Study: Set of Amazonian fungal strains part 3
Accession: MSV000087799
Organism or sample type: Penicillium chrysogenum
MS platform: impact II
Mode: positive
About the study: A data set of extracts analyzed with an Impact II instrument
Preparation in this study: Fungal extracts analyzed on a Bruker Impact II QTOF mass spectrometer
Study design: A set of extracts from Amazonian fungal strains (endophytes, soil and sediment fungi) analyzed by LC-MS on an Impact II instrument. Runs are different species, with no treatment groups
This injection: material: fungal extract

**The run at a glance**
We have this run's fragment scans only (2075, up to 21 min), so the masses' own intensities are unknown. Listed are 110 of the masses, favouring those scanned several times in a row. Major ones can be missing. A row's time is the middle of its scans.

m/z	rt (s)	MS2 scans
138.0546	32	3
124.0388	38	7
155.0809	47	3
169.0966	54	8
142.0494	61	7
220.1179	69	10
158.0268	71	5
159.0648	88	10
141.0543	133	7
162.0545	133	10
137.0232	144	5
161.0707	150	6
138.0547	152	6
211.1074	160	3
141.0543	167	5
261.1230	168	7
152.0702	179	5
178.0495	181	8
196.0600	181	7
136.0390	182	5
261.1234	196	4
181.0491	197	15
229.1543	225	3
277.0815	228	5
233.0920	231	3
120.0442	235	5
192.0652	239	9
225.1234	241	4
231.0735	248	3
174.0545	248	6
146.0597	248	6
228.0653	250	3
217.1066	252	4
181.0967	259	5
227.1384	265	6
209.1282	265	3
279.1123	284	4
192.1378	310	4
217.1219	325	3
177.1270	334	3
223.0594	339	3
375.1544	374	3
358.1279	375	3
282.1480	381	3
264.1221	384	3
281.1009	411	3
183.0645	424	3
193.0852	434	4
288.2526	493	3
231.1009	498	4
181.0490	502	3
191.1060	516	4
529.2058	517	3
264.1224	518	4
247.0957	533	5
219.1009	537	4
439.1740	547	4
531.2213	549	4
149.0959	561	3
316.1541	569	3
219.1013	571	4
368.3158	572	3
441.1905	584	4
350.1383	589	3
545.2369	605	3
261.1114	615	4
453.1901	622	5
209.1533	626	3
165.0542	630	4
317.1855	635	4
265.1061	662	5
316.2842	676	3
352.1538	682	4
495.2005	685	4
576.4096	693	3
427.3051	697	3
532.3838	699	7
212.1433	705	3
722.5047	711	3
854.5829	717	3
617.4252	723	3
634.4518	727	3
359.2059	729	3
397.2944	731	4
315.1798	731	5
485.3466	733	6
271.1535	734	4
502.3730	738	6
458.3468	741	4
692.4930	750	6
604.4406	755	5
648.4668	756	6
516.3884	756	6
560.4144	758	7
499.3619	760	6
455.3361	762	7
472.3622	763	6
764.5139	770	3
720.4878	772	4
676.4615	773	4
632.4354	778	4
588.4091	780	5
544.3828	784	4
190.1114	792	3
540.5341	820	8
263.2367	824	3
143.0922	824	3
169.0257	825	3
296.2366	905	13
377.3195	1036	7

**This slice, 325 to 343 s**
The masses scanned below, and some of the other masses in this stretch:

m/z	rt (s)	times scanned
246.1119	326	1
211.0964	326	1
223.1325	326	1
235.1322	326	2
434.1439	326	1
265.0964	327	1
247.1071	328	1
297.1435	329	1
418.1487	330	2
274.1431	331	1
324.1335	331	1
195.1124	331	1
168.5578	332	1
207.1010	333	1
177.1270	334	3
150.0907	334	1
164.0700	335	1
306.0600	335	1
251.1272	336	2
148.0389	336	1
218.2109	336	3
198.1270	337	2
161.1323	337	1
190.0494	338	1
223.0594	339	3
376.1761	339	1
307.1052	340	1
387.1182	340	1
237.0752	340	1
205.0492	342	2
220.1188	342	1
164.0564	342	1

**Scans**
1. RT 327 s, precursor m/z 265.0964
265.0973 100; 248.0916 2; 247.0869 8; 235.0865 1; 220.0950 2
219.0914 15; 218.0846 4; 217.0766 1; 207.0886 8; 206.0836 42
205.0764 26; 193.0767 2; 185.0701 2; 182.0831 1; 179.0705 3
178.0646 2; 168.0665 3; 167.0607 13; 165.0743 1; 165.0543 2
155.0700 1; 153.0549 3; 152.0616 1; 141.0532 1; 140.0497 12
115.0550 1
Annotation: Likely Perlolyrine, OCc1ccc(-c2nccc3c2[nH]c2ccccc23)o1 (C16H12N2O2, [M+H]+).
Annotated peaks: m/z 140.0497 C10H6N+; m/z 167.0607 C11H7N2+; m/z 178.0646 C13H8N+; m/z 205.0764 C14H9N2+; m/z 206.0836 C14H10N2+•; m/z 218.0846 C15H10N2+•; m/z 219.0914 C15H11N2+; m/z 247.0869 C16H11N2O+; m/z 265.0973 precursor
Structure candidates for C16H12N2O2 [M+H]+, most likely first: 76% Perlolyrine, OCc1ccc(-c2nccc3c2[nH]c2ccccc23)o1; 3% [2-(9H-pyrido[3,4-b]indol-1-yl)furan-3-yl]methanol, OCc1ccoc1-c1nccc2c1[nH]c1ccccc12; 21% something else

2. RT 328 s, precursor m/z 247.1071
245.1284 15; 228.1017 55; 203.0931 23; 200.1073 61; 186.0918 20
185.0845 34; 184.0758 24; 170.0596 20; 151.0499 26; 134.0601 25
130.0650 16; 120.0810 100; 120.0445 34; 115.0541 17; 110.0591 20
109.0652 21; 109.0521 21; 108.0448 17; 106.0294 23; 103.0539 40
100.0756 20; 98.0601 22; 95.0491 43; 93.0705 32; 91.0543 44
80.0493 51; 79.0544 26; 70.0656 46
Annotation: Tentative composition C13H15N2O3+.
Annotated peaks: m/z 70.0656 C4H8N+; m/z 79.0544 C6H7+; m/z 80.0493 C5H6N+; m/z 91.0543 C7H7+; m/z 93.0705 C7H9+; m/z 95.0491 C6H7O+; m/z 98.0601 C5H8NO+; m/z 100.0756 C5H10NO+; m/z 103.0539 C8H7+; m/z 106.0294 C6H4NO+; m/z 108.0448 C6H6NO+; m/z 109.0521 C6H7NO+•; m/z 109.0652 C7H9O+; m/z 115.0541 C9H7+; m/z 120.0445 C7H6NO+; m/z 120.0810 C8H10N+; m/z 130.0650 C9H8N+; m/z 134.0601 C8H8NO+; m/z 151.0499 C7H7N2O2+; m/z 170.0596 C11H8NO+; m/z 184.0758 C12H10NO+; m/z 185.0845 C12H11NO+•; m/z 186.0918 C12H12NO+; m/z 203.0931 C12H13NO2+•

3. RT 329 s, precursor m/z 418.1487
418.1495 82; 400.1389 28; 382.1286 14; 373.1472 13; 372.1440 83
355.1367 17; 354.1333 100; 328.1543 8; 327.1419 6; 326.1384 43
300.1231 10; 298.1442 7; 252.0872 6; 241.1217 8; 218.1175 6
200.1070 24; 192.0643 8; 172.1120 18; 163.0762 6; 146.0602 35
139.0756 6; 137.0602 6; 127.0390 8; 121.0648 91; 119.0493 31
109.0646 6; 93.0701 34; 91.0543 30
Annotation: Ion C21H24NO8+, likely [M+H]+ of C21H23NO8; structure open.
Annotated peaks: m/z 91.0543 C7H7+; m/z 93.0701 C7H9+; m/z 109.0646 C7H9O+; m/z 119.0493 C8H7O+; m/z 121.0648 C8H9O+; m/z 127.0390 C6H7O3+; m/z 137.0602 C8H9O2+; m/z 139.0756 C8H11O2+; m/z 146.0602 C9H8NO+; m/z 163.0762 C10H11O2+; m/z 172.1120 C12H14N+; m/z 200.1070 C13H14NO+; m/z 218.1175 C13H16NO2+; m/z 241.1217 C16H17O2+; m/z 252.0872 C12H14NO5+; m/z 298.1442 C18H20NO3+; m/z 300.1231 C17H18NO4+; m/z 326.1384 C19H20NO4+; m/z 328.1543 C19H22NO4+; m/z 354.1333 C20H20NO5+; m/z 372.1440 C20H22NO6+; m/z 382.1286 C21H20NO6+; m/z 400.1389 C21H22NO7+; m/z 418.1495 precursor

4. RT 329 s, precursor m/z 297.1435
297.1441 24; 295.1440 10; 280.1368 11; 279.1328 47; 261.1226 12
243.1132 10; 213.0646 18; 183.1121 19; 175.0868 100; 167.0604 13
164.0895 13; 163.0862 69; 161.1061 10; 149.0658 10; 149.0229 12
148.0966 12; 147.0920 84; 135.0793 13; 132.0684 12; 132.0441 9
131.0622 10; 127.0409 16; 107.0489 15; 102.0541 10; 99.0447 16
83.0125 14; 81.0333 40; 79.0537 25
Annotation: Tentative composition C14H21N2O5+.
Annotated peaks: m/z 79.0537 C6H7+; m/z 81.0333 C5H5O+; m/z 83.0125 C4H3O2+; m/z 99.0447 C5H7O2+; m/z 102.0541 C4H8NO2+; m/z 107.0489 C7H7O+; m/z 127.0409 C9H5N+•; m/z 132.0441 C8H6NO+; m/z 132.0684 C8H8N2+•; m/z 147.0920 C9H11N2+; m/z 149.0229 C8H5O3+; m/z 163.0862 C9H11N2O+; m/z 167.0604 C11H7N2+; m/z 175.0868 C10H11N2O+; m/z 183.1121 C9H15N2O2+; m/z 213.0646 C9H11NO5+•; m/z 243.1132 C14H15N2O2+; m/z 261.1226 C14H17N2O3+; m/z 279.1328 C14H19N2O4+; m/z 297.1441 precursor

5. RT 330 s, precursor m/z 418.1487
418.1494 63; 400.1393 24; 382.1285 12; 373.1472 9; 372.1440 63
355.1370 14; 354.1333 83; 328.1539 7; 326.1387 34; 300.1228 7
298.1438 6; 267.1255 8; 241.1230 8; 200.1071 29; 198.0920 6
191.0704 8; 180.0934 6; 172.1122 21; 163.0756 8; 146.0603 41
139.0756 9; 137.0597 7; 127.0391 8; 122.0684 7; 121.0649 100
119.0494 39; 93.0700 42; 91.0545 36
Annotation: Composition C21H24NO8+; not identified further.
Annotated peaks: m/z 91.0545 C7H7+; m/z 93.0700 C7H9+; m/z 119.0494 C8H7O+; m/z 121.0649 C8H9O+; m/z 127.0391 C6H7O3+; m/z 137.0597 C8H9O2+; m/z 139.0756 C8H11O2+; m/z 146.0603 C9H8NO+; m/z 163.0756 C10H11O2+; m/z 172.1122 C12H14N+; m/z 191.0704 C11H11O3+; m/z 198.0920 C13H12NO+; m/z 200.1071 C13H14NO+; m/z 241.1230 C16H17O2+; m/z 298.1438 C18H20NO3+; m/z 300.1228 C17H18NO4+; m/z 326.1387 C19H20NO4+; m/z 328.1539 C19H22NO4+; m/z 354.1333 C20H20NO5+; m/z 372.1440 C20H22NO6+; m/z 382.1285 C21H20NO6+; m/z 400.1393 C21H22NO7+; m/z 418.1494 precursor

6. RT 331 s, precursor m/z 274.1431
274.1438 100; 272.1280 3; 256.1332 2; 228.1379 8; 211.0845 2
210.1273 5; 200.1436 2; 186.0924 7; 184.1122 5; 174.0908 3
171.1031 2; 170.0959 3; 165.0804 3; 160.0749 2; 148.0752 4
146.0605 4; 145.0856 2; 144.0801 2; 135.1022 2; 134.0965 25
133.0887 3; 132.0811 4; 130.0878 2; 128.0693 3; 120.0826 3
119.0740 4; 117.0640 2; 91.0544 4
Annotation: Ion C16H20NO3+, likely [M+H]+ of C16H19NO3; structure open.
Annotated peaks: m/z 91.0544 C7H7+; m/z 119.0740 C8H9N+•; m/z 132.0811 C9H10N+; m/z 134.0965 C9H12N+; m/z 144.0801 C10H10N+; m/z 145.0856 C7H13O3+; m/z 146.0605 C9H8NO+; m/z 148.0752 C9H10NO+; m/z 160.0749 C10H10NO+; m/z 170.0959 C12H12N+; m/z 174.0908 C11H12NO+; m/z 184.1122 C13H14N+; m/z 186.0924 C12H12NO+; m/z 200.1436 C14H18N+; m/z 210.1273 C15H16N+; m/z 228.1379 C15H18NO+; m/z 256.1332 C16H18NO2+; m/z 274.1438 precursor

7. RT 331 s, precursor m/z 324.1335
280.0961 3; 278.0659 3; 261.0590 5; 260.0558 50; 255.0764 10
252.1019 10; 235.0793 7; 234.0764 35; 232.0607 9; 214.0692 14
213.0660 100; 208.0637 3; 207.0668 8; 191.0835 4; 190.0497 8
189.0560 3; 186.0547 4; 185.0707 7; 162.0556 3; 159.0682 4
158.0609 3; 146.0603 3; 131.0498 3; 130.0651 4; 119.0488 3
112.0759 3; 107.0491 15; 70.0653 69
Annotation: Tentative composition C18H18N3O3+.
Annotated peaks: m/z 70.0653 C4H8N+; m/z 107.0491 C7H7O+; m/z 185.0707 C11H9N2O+; m/z 190.0497 C10H8NO3+; m/z 213.0660 C12H9N2O2+; m/z 252.1019 C16H14NO2+; m/z 255.0764 C14H11N2O3+

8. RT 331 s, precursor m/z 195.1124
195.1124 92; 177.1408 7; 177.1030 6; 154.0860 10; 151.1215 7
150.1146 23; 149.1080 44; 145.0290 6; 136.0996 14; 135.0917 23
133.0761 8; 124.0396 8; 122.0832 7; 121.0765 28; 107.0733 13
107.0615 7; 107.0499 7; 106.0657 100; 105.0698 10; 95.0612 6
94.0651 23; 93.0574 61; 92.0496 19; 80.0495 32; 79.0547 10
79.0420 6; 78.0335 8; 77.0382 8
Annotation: Composition C10H15N2O2+; not identified further.
Annotated peaks: m/z 77.0382 C6H5+; m/z 78.0335 C5H4N+; m/z 79.0547 C6H7+; m/z 80.0495 C5H6N+; m/z 92.0496 C6H6N+; m/z 93.0574 C6H7N+•; m/z 94.0651 C6H8N+; m/z 105.0698 C8H9+; m/z 106.0657 C7H8N+; m/z 107.0499 C7H7O+; m/z 107.0733 C7H9N+•; m/z 121.0765 C7H9N2+; m/z 124.0396 C6H6NO2+; m/z 133.0761 C8H9N2+; m/z 135.0917 C8H11N2+; m/z 136.0996 C8H12N2+•; m/z 149.1080 C9H13N2+; m/z 150.1146 C9H14N2+•; m/z 154.0860 C8H12NO2+; m/z 177.1030 C10H13N2O+; m/z 195.1124 precursor

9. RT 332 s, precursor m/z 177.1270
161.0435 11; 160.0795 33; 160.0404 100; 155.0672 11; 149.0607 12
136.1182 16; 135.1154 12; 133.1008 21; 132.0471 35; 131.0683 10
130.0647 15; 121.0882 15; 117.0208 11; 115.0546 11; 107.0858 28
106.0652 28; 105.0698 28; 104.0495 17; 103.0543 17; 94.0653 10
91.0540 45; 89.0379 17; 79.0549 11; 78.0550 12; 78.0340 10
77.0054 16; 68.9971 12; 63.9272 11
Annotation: Tentative composition C12H17O+. Much of the strong signal is not assigned to this ion.

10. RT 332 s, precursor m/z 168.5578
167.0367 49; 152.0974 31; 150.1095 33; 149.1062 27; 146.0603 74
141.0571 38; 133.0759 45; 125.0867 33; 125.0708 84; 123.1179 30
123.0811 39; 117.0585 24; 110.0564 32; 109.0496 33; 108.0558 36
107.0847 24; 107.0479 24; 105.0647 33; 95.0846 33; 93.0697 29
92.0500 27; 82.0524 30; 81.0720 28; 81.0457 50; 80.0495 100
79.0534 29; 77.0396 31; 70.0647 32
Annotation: Formula: undetermined. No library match.

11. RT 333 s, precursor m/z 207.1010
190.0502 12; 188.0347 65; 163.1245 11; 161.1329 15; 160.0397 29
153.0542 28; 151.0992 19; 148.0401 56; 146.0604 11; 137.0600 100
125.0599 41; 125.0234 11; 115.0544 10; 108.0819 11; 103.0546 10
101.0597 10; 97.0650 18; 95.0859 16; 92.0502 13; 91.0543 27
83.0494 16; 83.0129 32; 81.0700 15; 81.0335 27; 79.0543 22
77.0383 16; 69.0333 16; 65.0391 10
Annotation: Composition C12H15O3+; not identified further.
Annotated peaks: m/z 65.0391 C5H5+; m/z 69.0333 C4H5O+; m/z 77.0383 C6H5+; m/z 79.0543 C6H7+; m/z 81.0335 C5H5O+; m/z 81.0700 C6H9+; m/z 83.0129 C4H3O2+; m/z 83.0494 C5H7O+; m/z 91.0543 C7H7+; m/z 95.0859 C7H11+; m/z 97.0650 C6H9O+; m/z 101.0597 C5H9O2+; m/z 103.0546 C8H7+; m/z 115.0544 C9H7+; m/z 125.0234 C6H5O3+; m/z 125.0599 C7H9O2+; m/z 137.0600 C8H9O2+; m/z 153.0542 C8H9O3+

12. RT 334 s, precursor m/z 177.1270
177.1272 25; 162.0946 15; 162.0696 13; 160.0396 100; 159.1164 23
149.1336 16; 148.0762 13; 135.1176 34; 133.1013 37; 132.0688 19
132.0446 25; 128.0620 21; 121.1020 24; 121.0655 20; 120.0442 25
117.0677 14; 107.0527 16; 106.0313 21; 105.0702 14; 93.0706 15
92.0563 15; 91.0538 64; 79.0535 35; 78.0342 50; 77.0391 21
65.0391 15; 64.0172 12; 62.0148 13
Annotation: Composition C12H17O+; not identified further.

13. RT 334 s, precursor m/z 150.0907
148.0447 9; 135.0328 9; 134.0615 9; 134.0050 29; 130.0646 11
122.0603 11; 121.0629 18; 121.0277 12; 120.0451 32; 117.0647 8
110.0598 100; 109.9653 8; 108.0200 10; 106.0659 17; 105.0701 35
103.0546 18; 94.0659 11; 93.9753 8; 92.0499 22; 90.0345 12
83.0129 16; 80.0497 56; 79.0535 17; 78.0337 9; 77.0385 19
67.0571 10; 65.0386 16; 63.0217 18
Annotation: Ion C9H12NO+, likely [M+H]+ of C9H11NO; structure open.
Annotated peaks: m/z 65.0386 C5H5+; m/z 77.0385 C6H5+; m/z 78.0337 C5H4N+; m/z 79.0535 C6H7+; m/z 80.0497 C5H6N+; m/z 90.0345 C6H4N+; m/z 92.0499 C6H6N+; m/z 94.0659 C6H8N+; m/z 103.0546 C8H7+; m/z 105.0701 C8H9+; m/z 106.0659 C7H8N+; m/z 110.0598 C6H8NO+; m/z 120.0451 C7H6NO+; m/z 122.0603 C7H8NO+

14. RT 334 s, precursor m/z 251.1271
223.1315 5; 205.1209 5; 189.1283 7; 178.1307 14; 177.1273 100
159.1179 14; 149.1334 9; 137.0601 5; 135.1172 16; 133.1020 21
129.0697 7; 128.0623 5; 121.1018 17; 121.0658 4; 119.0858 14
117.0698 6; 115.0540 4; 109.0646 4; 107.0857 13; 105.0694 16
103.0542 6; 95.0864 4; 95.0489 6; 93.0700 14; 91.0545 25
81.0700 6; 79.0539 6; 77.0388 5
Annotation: Ion C14H19O4+, likely [M+H]+ of C14H18O4; structure open.
Annotated peaks: m/z 77.0388 C6H5+; m/z 79.0539 C6H7+; m/z 81.0700 C6H9+; m/z 91.0545 C7H7+; m/z 93.0700 C7H9+; m/z 95.0489 C6H7O+; m/z 95.0864 C7H11+; m/z 103.0542 C8H7+; m/z 105.0694 C8H9+; m/z 107.0857 C8H11+; m/z 109.0646 C7H9O+; m/z 115.0540 C9H7+; m/z 117.0698 C9H9+; m/z 119.0858 C9H11+; m/z 121.1018 C9H13+; m/z 129.0697 C10H9+; m/z 133.1020 C10H13+; m/z 135.1172 C10H15+; m/z 137.0601 C8H9O2+; m/z 149.1334 C11H17+; m/z 159.1179 C12H15+; m/z 177.1273 C12H17O+; m/z 189.1283 C13H17O+

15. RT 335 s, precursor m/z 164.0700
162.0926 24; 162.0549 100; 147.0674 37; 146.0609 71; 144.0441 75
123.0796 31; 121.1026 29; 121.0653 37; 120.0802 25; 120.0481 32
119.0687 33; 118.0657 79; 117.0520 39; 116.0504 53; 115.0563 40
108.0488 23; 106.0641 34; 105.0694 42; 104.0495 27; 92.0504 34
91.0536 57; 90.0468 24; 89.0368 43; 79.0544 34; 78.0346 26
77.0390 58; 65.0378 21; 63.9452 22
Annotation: Composition C9H10NO2+; not identified further.

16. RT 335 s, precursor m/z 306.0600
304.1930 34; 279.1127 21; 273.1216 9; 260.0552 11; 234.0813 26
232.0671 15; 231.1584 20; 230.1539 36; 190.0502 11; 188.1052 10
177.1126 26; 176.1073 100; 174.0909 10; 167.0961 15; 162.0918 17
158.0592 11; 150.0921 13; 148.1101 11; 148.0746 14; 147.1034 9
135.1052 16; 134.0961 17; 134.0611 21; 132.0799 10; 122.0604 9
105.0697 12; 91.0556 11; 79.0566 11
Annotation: Losses from the precursor: CH2O2 to 260.0552. Small ions: 150.0921 C9H12NO+, 122.0604 C7H8NO+, 105.0697 C8H9+. Formula: undetermined. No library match.

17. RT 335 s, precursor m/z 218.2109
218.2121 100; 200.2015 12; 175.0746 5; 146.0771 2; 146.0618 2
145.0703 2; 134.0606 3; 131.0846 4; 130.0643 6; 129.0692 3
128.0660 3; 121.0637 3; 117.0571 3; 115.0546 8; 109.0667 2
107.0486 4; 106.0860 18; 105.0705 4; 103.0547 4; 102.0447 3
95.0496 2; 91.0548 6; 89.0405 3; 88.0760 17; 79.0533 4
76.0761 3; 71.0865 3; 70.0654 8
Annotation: Ion C12H28NO2+, likely [M+H]+ of C12H27NO2; structure open.

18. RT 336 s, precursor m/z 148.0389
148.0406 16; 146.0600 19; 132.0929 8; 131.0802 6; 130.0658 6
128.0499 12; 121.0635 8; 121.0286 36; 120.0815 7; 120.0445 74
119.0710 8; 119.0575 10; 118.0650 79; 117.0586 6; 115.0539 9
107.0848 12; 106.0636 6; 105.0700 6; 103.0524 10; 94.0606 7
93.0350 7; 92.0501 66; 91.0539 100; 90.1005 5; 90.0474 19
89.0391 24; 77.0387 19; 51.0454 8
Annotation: Ion C8H6NO2+, likely [M+H]+ of C8H5NO2; structure open.
Annotated peaks: m/z 77.0387 C6H5+; m/z 89.0391 C7H5+; m/z 90.0474 C7H6+•; m/z 92.0501 C6H6N+; m/z 120.0445 C7H6NO+; m/z 121.0286 C7H5O2+; m/z 148.0406 precursor
Structure candidates for C8H5NO2 [M+H]+, most likely first: 10% Indole-5,6-quinone, O=C1C=c2cc[nH]c2=CC1=O; 5% Isatin, O=C1C(O)=Nc2ccccc21; 85% something else

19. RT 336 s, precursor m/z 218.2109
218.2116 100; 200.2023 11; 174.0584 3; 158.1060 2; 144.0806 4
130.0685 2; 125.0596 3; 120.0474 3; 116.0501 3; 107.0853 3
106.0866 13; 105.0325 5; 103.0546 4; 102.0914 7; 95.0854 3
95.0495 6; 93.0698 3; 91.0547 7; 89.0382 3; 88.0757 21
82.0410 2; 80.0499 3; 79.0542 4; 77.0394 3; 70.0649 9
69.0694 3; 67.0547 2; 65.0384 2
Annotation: Composition C12H28NO2+; not identified further.
Annotated peaks: m/z 65.0384 C5H5+; m/z 67.0547 C5H7+; m/z 69.0694 C5H9+; m/z 79.0542 C6H7+; m/z 93.0698 C7H9+; m/z 95.0854 C7H11+; m/z 107.0853 C8H11+; m/z 200.2023 C12H26NO+; m/z 218.2116 precursor

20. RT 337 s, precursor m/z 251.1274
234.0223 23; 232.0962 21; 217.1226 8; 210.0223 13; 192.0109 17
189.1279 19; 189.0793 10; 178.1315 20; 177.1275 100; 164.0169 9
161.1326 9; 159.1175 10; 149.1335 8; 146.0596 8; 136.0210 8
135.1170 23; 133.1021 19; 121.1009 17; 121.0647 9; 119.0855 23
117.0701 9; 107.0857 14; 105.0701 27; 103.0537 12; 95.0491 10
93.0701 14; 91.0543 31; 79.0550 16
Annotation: Ion C14H19O4+, likely [M+H]+ of C14H18O4; structure open.
Annotated peaks: m/z 79.0550 C6H7+; m/z 91.0543 C7H7+; m/z 93.0701 C7H9+; m/z 95.0491 C6H7O+; m/z 103.0537 C8H7+; m/z 105.0701 C8H9+; m/z 107.0857 C8H11+; m/z 117.0701 C9H9+; m/z 119.0855 C9H11+; m/z 121.0647 C8H9O+; m/z 121.1009 C9H13+; m/z 133.1021 C10H13+; m/z 135.1170 C10H15+; m/z 149.1335 C11H17+; m/z 159.1175 C12H15+; m/z 161.1326 C12H17+; m/z 177.1275 C12H17O+; m/z 189.1279 C13H17O+

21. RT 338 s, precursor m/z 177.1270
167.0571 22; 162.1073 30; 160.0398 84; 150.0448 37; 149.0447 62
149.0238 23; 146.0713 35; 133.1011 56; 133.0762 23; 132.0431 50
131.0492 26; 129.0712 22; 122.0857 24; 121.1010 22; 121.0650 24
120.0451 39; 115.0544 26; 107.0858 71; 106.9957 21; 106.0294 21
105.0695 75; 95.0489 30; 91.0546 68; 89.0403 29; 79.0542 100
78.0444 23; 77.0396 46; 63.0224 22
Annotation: Losses from the precursor: C4H8 to 121.0650. Small ions: 133.1011 C10H13+, 133.0762 C8H9N2+, 121.1010 C9H13+, 107.0858 C8H11+, 105.0695 C8H9+, 91.0546 C7H7+, 79.0542 C6H7+, 63.0224 C5H3+. Formula: undetermined. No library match.

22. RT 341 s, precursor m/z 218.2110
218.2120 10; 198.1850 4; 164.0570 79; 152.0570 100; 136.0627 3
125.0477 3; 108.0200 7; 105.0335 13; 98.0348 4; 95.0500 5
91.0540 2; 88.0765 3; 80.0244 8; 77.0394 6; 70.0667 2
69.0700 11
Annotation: Composition C12H28NO2+; not identified further. A better scan would help confirm this. Much of the strong signal is not assigned to this ion.

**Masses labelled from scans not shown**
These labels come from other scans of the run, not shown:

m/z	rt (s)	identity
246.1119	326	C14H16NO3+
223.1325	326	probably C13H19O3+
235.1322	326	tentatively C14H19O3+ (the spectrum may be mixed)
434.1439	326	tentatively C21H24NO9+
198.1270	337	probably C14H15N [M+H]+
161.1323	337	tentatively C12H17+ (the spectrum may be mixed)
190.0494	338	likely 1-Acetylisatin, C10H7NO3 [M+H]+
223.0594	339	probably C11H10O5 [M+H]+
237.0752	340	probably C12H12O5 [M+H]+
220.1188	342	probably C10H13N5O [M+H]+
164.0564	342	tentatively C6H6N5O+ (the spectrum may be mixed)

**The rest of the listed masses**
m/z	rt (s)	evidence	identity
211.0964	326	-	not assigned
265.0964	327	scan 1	likely Perlolyrine, C16H12N2O2 [M+H]+
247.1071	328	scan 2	tentatively C13H15N2O3+
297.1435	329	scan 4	tentatively C14H21N2O5+
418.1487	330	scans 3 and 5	probably C21H23NO8 [M+H]+
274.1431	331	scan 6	probably C16H19NO3 [M+H]+
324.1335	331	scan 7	tentatively C18H18N3O3+
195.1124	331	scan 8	C10H15N2O2+
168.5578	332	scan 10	not assigned
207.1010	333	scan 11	C12H15O3+
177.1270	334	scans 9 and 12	tentatively C12H17O+ (the spectrum may be mixed)
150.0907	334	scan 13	probably C9H11NO [M+H]+
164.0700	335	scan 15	probably C9H10NO2+
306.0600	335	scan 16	not assigned
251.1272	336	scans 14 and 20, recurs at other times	probably C14H18O4 [M+H]+ (perhaps background, or a peak's tail)
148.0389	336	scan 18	probably C8H5NO2 [M+H]+
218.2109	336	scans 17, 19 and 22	probably C12H27NO2 [M+H]+
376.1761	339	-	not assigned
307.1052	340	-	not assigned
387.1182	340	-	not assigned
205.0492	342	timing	probably [M+H-H2O]+ of the molecule that gives 223.0594 (C11H10O5)

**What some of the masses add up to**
- At 339 s, 2 masses probably come from one molecule, C11H10O5: 223.0594 [M+H]+ and 205.0492 [M+H-H2O]+.